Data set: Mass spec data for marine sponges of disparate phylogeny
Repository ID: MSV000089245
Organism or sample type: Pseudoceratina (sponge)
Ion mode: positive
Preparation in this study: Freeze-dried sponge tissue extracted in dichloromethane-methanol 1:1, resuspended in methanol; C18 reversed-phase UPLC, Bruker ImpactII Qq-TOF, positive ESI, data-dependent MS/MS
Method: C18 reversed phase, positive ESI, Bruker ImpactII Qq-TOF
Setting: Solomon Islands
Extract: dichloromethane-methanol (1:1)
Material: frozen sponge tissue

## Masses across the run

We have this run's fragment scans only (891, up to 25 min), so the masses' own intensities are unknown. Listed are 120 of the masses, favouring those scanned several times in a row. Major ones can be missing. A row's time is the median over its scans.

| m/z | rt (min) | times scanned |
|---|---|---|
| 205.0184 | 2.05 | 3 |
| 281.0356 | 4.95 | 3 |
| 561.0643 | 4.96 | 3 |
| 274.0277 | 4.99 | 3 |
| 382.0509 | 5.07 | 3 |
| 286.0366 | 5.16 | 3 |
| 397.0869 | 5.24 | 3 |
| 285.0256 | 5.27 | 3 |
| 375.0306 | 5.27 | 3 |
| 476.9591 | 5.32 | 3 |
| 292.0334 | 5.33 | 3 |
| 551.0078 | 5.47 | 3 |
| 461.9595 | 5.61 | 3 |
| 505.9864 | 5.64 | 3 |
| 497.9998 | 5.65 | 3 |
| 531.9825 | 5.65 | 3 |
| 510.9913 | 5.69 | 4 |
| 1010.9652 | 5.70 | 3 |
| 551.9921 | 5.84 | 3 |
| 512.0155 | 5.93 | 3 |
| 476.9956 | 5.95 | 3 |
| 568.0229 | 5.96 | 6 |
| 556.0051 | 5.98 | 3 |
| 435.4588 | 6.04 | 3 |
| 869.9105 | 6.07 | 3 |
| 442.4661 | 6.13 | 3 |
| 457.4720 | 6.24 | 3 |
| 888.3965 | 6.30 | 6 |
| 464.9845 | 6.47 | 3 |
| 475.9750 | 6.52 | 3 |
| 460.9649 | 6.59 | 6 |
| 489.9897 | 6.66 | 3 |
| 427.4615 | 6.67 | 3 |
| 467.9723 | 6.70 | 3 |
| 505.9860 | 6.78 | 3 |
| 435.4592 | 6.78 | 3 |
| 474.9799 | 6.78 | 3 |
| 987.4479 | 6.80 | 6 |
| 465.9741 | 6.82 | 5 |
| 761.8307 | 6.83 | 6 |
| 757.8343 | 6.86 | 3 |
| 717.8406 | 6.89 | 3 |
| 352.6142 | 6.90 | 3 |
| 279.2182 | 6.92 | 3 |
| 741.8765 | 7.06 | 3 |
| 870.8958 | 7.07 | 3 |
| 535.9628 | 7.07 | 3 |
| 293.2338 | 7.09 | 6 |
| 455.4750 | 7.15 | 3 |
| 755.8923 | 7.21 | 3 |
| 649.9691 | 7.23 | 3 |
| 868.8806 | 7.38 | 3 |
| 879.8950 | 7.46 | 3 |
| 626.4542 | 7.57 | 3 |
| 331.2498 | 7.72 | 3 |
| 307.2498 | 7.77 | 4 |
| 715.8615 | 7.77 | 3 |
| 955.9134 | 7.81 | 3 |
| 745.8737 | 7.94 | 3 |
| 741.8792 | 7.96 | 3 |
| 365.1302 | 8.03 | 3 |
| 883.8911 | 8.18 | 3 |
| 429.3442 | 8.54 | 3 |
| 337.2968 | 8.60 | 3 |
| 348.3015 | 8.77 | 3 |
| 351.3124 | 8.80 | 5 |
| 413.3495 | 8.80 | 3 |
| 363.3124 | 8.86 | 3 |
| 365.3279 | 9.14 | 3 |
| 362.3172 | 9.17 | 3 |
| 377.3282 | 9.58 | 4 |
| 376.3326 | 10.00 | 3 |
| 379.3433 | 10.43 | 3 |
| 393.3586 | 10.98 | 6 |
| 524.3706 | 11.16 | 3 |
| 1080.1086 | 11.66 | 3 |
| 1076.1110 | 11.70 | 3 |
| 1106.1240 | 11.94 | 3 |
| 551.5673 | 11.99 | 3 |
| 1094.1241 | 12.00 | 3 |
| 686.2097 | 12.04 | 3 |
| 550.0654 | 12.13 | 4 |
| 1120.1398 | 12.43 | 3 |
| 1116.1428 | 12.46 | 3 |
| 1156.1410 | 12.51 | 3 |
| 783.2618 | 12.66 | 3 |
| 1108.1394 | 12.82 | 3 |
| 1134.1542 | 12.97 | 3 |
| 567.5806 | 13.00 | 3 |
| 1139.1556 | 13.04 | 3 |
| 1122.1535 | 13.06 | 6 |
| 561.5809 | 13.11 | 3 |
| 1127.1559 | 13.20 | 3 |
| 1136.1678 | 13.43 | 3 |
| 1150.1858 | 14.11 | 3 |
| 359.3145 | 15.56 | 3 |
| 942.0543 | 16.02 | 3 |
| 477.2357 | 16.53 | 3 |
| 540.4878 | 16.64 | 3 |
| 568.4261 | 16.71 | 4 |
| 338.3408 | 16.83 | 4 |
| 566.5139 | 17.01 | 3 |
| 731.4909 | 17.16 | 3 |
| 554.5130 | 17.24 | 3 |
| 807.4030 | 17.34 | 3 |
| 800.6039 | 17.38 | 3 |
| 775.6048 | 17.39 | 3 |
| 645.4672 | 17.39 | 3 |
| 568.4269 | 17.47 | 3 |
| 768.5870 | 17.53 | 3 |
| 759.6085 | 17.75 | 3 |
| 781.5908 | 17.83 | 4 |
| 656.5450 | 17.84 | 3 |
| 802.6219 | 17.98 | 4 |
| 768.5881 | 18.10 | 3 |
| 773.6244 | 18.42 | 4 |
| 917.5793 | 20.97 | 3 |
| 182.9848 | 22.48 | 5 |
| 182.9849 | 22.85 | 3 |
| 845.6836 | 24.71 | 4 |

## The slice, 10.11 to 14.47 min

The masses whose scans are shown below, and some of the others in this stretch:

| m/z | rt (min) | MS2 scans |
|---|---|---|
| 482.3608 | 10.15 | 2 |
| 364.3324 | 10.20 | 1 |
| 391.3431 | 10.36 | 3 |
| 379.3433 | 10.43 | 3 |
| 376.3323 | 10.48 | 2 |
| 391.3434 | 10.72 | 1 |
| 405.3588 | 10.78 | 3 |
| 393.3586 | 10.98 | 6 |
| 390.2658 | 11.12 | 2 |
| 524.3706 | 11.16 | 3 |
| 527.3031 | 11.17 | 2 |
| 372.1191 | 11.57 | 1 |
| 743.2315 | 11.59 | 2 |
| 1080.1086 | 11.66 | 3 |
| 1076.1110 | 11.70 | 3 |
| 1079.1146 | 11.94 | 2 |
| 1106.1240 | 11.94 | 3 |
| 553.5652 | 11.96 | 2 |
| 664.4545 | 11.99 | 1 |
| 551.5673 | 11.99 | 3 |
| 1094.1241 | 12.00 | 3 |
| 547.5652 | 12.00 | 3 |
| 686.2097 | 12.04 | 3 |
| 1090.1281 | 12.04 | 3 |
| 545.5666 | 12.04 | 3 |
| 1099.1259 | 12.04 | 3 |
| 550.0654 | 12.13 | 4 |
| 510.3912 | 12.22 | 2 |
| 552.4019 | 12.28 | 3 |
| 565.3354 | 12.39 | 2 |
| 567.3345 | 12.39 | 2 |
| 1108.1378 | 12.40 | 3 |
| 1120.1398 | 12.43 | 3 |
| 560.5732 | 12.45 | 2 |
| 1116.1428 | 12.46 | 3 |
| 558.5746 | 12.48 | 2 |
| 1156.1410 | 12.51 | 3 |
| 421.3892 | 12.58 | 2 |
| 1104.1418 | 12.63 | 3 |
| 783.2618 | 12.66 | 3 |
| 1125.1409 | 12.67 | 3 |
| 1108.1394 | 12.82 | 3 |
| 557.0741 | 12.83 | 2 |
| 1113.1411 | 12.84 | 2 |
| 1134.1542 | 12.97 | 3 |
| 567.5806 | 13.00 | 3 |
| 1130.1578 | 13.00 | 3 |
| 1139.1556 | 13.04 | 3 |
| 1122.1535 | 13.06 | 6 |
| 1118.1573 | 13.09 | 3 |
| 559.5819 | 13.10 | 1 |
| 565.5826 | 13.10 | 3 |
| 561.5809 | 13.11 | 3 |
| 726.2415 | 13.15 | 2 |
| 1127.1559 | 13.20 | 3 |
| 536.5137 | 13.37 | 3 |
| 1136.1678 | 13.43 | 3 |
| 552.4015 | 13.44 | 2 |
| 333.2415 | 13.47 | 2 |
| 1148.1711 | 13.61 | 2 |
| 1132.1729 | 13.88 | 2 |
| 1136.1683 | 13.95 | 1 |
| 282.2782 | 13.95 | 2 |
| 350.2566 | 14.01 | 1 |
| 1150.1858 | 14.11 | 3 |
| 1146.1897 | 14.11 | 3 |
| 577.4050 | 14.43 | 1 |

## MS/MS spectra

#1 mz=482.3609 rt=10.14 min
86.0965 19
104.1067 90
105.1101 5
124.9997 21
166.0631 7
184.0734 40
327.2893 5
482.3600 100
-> LPC O-16:0, C24H52NO6P, [M+H]+ (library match).
Fragment ions: 86.0965 = C5H12N+; 104.1067 = C5H14NO+; 124.9997 = C2H6O4P+; 184.0734 = C5H15NO4P+; 482.3600 = precursor

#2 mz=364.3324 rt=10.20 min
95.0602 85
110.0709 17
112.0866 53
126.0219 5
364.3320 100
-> Likely formula C22H41N3O ([M+H]+, ion C22H42N3O+). Class: Fatty Acyls.
Fragment ions: 95.0602 = C5H7N2+; 110.0709 = C5H8N3+; 112.0866 = C5H10N3+; 364.3320 = precursor

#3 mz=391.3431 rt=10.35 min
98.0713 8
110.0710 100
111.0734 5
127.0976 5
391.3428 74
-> Likely formula C23H42N4O ([M+H]+, ion C23H43N4O+).
Fragment ions: 98.0713 = C4H8N3+; 110.0710 = C5H8N3+; 127.0976 = C5H11N4+; 391.3428 = precursor
Chance of each structure for C23H42N4O [M+H]+: CCCCCCCCC=CCCCCCCCC(=O)NCCc1cnc(N)[nH]1 (in silico) 18%; none of these 82%

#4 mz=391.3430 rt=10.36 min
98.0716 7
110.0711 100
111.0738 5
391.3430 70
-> Likely formula C23H42N4O ([M+H]+, ion C23H43N4O+).
Fragment ions: 98.0716 = C4H8N3+; 110.0711 = C5H8N3+; 391.3430 = precursor
Chance of each structure for C23H42N4O [M+H]+: CCCCCCCCC=CCCCCCCCC(=O)NCCc1cnc(N)[nH]1 (in silico) 18%; none of these 82%

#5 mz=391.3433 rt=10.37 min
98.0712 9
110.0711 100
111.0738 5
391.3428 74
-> Likely formula C23H42N4O ([M+H]+, ion C23H43N4O+).
Fragment ions: 98.0712 = C4H8N3+; 110.0711 = C5H8N3+; 391.3428 = precursor
Chance of each structure for C23H42N4O [M+H]+: CCCCCCCCC=CCCCCCCCC(=O)NCCc1cnc(N)[nH]1 (in silico) 18%; none of these 82%

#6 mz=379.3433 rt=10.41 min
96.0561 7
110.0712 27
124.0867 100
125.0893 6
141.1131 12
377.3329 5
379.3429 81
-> Likely formula C22H42N4O ([M+H]+, ion C22H43N4O+).
Fragment ions: 96.0561 = C4H6N3+; 110.0712 = C5H8N3+; 124.0867 = C6H10N3+; 141.1131 = C6H13N4+; 379.3429 = precursor
Chance of each structure for C22H42N4O [M+H]+: CCCCCCCCCCCCCCCC(=O)NCCCc1cnc(N)[nH]1 (in silico) 20%; none of these 80%

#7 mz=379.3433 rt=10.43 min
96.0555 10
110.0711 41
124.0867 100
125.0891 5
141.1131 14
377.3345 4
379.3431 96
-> Likely formula C22H42N4O ([M+H]+, ion C22H43N4O+). Class: Fatty Acyls.
Fragment ions: 96.0555 = C4H6N3+; 110.0711 = C5H8N3+; 124.0867 = C6H10N3+; 141.1131 = C6H13N4+; 379.3431 = precursor
Chance of each structure for C22H42N4O [M+H]+: CCCCCCCCCCCCCCCC(=O)NCCCc1cnc(N)[nH]1 (in silico) 20%; none of these 80%

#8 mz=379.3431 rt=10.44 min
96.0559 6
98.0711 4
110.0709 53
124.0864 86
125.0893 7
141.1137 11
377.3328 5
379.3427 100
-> Likely formula C22H42N4O ([M+H]+, ion C22H43N4O+). Class: Fatty Acyls. A better scan would help confirm this.
Fragment ions: 96.0559 = C4H6N3+; 98.0711 = C4H8N3+; 110.0709 = C5H8N3+; 124.0864 = C6H10N3+; 141.1137 = C6H13N4+; 379.3427 = precursor
Chance of each structure for C22H42N4O [M+H]+: CCCCCCCCCCCCCCCC(=O)NCCCc1cnc(N)[nH]1 (in silico) 18%; none of these 82%

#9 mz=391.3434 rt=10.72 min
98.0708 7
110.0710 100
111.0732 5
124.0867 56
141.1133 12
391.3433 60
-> Likely formula C23H42N4O ([M+H]+, ion C23H43N4O+).
Fragment ions: 98.0708 = C4H8N3+; 110.0710 = C5H8N3+; 124.0867 = C6H10N3+; 141.1133 = C6H13N4+; 391.3433 = precursor
Chance of each structure for C23H42N4O [M+H]+: CCCCCCCCC=CCCCCCCCC(=O)NCCc1cnc(N)[nH]1 (in silico) 18%; none of these 82%

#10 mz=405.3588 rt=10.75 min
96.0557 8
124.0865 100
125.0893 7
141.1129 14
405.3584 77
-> Likely formula C24H44N4O ([M+H]+, ion C24H45N4O+).
Fragment ions: 96.0557 = C4H6N3+; 124.0865 = C6H10N3+; 141.1129 = C6H13N4+; 405.3584 = precursor
Chance of each structure for C24H44N4O [M+H]+: CCCCCCCCC=CCCCCCCCC(=O)NCCCc1cnc(N)[nH]1 (in silico) 20%; none of these 80%

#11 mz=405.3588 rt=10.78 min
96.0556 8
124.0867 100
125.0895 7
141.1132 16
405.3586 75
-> Likely formula C24H44N4O ([M+H]+, ion C24H45N4O+).
Fragment ions: 96.0556 = C4H6N3+; 124.0867 = C6H10N3+; 141.1132 = C6H13N4+; 405.3586 = precursor
Chance of each structure for C24H44N4O [M+H]+: CCCCCCCCC=CCCCCCCCC(=O)NCCCc1cnc(N)[nH]1 (in silico) 20%; none of these 80%

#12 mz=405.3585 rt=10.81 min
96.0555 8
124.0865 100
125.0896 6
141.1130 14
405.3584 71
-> Likely formula C24H44N4O ([M+H]+, ion C24H45N4O+).
Fragment ions: 96.0555 = C4H6N3+; 124.0865 = C6H10N3+; 141.1130 = C6H13N4+; 405.3584 = precursor
Chance of each structure for C24H44N4O [M+H]+: CCCCCCCCC=CCCCCCCCC(=O)NCCCc1cnc(N)[nH]1 (in silico) 20%; none of these 80%

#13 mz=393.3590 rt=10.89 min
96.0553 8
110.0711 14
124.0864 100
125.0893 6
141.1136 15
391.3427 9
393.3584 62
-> Likely formula C23H44N4O ([M+H]+, ion C23H45N4O+).
Fragment ions: 96.0553 = C4H6N3+; 110.0711 = C5H8N3+; 124.0864 = C6H10N3+; 141.1136 = C6H13N4+; 393.3584 = precursor
Chance of each structure for C23H44N4O [M+H]+: CCCCCCCCCCCCCCCCC(=O)NCCCc1cnc(N)[nH]1 (in silico) 22%; none of these 78%

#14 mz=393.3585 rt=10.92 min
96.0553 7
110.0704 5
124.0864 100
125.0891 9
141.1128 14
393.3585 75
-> Likely formula C23H44N4O ([M+H]+, ion C23H45N4O+).
Fragment ions: 96.0553 = C4H6N3+; 110.0704 = C5H8N3+; 124.0864 = C6H10N3+; 141.1128 = C6H13N4+; 393.3585 = precursor
Chance of each structure for C23H44N4O [M+H]+: CCCCCCCCCCCCCCCCC(=O)NCCCc1cnc(N)[nH]1 (in silico) 22%; none of these 78%

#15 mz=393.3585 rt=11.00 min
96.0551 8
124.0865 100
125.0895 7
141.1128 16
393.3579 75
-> Likely formula C23H44N4O ([M+H]+, ion C23H45N4O+).
Fragment ions: 96.0551 = C4H6N3+; 124.0865 = C6H10N3+; 141.1128 = C6H13N4+; 393.3579 = precursor
Chance of each structure for C23H44N4O [M+H]+: CCCCCCCCCCCCCCCCC(=O)NCCCc1cnc(N)[nH]1 (in silico) 22%; none of these 78%

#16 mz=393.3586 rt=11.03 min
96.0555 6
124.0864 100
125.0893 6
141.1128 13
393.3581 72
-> Likely formula C23H44N4O ([M+H]+, ion C23H45N4O+).
Fragment ions: 96.0555 = C4H6N3+; 124.0864 = C6H10N3+; 141.1128 = C6H13N4+; 393.3581 = precursor
Chance of each structure for C23H44N4O [M+H]+: CCCCCCCCCCCCCCCCC(=O)NCCCc1cnc(N)[nH]1 (in silico) 22%; none of these 78%

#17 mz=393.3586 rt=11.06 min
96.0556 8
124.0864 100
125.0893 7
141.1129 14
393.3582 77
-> Likely formula C23H44N4O ([M+H]+, ion C23H45N4O+).
Fragment ions: 96.0556 = C4H6N3+; 124.0864 = C6H10N3+; 141.1129 = C6H13N4+; 393.3582 = precursor
Chance of each structure for C23H44N4O [M+H]+: CCCCCCCCCCCCCCCCC(=O)NCCCc1cnc(N)[nH]1 (in silico) 22%; none of these 78%

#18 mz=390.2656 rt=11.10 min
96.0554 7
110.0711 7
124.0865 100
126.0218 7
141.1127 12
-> No confident formula. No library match.

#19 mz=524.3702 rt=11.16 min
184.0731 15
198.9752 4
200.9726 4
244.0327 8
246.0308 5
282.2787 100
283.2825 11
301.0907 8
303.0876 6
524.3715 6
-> Best ion formula, uncertain: C26H55NO7P+.
Fragment ions: 184.0731 = C5H15NO4P+; 282.2787 = C18H36NO+; 524.3715 = precursor

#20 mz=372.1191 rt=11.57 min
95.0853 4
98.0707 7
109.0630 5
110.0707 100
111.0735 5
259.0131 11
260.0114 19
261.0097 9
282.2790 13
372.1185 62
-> Formula candidates: C18H18N3O6+ 0.50. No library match.

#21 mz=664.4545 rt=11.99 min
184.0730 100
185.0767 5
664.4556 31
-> Likely formula C34H66NO9P ([M+H]+, ion C34H67NO9P+). Class: Glycerophospholipids.
Fragment ions: 184.0730 = C5H15NO4P+; 664.4556 = precursor

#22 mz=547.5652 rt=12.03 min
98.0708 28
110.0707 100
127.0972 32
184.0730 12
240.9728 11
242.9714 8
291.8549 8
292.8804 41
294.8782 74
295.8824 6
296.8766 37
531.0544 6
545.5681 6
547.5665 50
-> Likely inorganic or metal-containing ion.

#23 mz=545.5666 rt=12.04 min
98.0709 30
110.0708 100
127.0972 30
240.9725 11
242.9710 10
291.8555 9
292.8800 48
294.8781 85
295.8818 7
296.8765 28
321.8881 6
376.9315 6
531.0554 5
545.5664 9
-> Likely inorganic or metal-containing ion.

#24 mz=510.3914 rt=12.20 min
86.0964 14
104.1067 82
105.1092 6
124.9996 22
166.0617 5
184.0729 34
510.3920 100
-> LPC O-18:0, C26H56NO6P, [M+H]+ (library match).
Fragment ions: 86.0964 = C5H12N+; 104.1067 = C5H14NO+; 124.9996 = C2H6O4P+; 166.0617 = C5H13NO3P+; 184.0729 = C5H15NO4P+; 510.3920 = precursor

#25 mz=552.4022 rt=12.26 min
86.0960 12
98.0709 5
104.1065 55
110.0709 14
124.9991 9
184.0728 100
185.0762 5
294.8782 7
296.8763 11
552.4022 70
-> Lipid: LPC 20:0 (C28H58NO7P, [M+H]+).
Fragment ions: 86.0960 = C5H12N+; 104.1065 = C5H14NO+; 124.9991 = C2H6O4P+; 184.0728 = C5H15NO4P+; 552.4022 = precursor

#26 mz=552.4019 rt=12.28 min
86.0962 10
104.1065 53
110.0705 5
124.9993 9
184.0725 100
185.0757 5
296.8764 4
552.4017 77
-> lysophosphatidylcholine; LPC 20:0; C28H58NO7P; [M+H]+.
Fragment ions: 86.0962 = C5H12N+; 104.1065 = C5H14NO+; 124.9993 = C2H6O4P+; 184.0725 = C5H15NO4P+; 552.4017 = precursor

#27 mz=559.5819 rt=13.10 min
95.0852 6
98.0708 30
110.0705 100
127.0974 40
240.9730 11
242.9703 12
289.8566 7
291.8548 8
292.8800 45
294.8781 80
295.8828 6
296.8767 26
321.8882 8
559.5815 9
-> Likely inorganic or metal-containing ion.

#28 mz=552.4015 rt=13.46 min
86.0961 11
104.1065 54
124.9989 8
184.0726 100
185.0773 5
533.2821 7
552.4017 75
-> LPC 20:0, C28H58NO7P, [M+H]+; lysophosphatidylcholine by its class-specific fragments.
Fragment ions: 86.0961 = C5H12N+; 104.1065 = C5H14NO+; 124.9989 = C2H6O4P+; 184.0726 = C5H15NO4P+; 552.4017 = precursor

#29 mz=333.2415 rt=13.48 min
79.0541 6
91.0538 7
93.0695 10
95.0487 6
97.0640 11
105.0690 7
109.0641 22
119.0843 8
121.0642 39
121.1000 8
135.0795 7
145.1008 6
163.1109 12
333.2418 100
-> The ion is C21H33O3+.
Fragment ions: 79.0541 = C6H7+; 91.0538 = C7H7+; 93.0695 = C7H9+; 95.0487 = C6H7O+; 97.0640 = C6H9O+; 105.0690 = C8H9+; 109.0641 = C7H9O+; 119.0843 = C9H11+; 121.0642 = C8H9O+; 121.1000 = C9H13+; 135.0795 = C9H11O+; 145.1008 = C11H13+; 163.1109 = C11H15O+; 333.2418 = precursor

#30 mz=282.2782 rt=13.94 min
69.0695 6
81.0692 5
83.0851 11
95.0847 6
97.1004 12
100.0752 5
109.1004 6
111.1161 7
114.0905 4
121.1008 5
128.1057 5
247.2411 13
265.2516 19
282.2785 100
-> [M+H]+ of C18H35NO. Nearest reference: FA 18:1 amide; the fit is partial. The chain is known only by its carbons and double bonds.
Fragment ions: 69.0695 = C5H9+; 81.0692 = C6H9+; 83.0851 = C6H11+; 95.0847 = C7H11+; 97.1004 = C7H13+; 100.0752 = C5H10NO+; 109.1004 = C8H13+; 111.1161 = C8H15+; 114.0905 = C6H12NO+; 121.1008 = C9H13+; 128.1057 = C7H14NO+; 247.2411 = C18H31+ loss of H2O + NH3; 265.2516 = C18H33O+ loss of NH3; 282.2785 = precursor

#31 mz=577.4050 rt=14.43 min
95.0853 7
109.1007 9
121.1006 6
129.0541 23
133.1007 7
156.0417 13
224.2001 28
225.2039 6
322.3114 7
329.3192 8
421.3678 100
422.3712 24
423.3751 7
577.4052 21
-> Fragments with one fitting formula: 133.1007 C10H13+, 121.1006 C9H13+, 109.1007 C8H13+, 95.0853 C7H11+. No confident formula. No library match.

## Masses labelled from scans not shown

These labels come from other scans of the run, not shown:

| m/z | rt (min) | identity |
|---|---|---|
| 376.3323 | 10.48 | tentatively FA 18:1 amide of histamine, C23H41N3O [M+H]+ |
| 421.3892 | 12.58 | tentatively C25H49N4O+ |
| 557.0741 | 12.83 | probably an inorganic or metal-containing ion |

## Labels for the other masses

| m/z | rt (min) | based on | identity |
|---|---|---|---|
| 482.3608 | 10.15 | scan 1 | putatively LPC O-16:0, C24H52NO6P [M+H]+ |
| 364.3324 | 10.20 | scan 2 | probably C22H41N3O [M+H]+ |
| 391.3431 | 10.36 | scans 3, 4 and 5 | probably C23H42N4O [M+H]+ |
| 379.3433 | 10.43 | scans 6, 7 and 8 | probably C22H42N4O [M+H]+ |
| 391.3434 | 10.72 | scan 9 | probably C23H42N4O [M+H]+ |
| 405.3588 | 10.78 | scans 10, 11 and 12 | probably C24H44N4O [M+H]+ |
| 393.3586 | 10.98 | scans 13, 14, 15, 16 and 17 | probably C23H44N4O [M+H]+ |
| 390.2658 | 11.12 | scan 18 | unassigned |
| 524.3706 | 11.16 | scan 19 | tentatively C26H55NO7P+ |
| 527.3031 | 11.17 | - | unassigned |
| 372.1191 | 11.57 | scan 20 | unassigned |
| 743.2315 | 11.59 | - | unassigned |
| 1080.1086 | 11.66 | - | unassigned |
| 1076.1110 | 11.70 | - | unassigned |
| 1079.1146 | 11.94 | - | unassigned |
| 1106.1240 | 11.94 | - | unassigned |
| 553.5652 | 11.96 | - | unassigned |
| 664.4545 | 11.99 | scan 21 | probably C34H66NO9P [M+H]+ |
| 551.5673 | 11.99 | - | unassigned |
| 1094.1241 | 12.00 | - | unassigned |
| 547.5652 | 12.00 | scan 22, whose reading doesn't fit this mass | unassigned |
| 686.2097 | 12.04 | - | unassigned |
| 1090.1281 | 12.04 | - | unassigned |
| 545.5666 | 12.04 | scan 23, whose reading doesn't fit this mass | unassigned |
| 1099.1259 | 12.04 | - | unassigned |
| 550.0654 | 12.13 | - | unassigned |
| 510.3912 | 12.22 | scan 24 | putatively LPC O-18:0, C26H56NO6P [M+H]+ |
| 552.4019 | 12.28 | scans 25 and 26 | LPC 20:0, C28H58NO7P [M+H]+ |
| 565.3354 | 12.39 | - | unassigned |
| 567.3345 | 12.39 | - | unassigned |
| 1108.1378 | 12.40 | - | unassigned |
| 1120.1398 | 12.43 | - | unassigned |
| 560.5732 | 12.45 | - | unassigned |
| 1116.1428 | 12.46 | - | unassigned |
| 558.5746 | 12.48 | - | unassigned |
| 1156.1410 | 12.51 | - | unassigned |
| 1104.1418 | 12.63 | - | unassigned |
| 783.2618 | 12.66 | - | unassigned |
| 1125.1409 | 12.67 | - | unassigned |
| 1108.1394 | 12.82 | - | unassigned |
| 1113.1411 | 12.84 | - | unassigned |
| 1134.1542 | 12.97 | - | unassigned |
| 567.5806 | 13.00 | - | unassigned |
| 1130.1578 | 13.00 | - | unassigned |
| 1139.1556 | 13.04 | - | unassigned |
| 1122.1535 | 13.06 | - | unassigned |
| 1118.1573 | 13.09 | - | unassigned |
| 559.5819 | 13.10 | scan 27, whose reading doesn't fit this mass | unassigned |
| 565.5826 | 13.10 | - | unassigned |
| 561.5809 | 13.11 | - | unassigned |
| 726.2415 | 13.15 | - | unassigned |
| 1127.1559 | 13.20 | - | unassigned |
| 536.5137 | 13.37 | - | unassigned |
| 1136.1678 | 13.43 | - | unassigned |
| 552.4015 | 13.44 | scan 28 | LPC 20:0, C28H58NO7P [M+H]+ |
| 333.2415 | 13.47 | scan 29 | C21H33O3+ |
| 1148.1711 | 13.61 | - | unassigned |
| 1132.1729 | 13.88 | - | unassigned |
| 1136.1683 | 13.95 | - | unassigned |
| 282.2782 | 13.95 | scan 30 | tentatively FA 18:1 amide or an isomer, C18H35NO [M+H]+, usually a lab contaminant |
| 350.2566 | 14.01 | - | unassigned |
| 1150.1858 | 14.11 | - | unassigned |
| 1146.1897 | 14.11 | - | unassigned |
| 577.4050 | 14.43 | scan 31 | unassigned |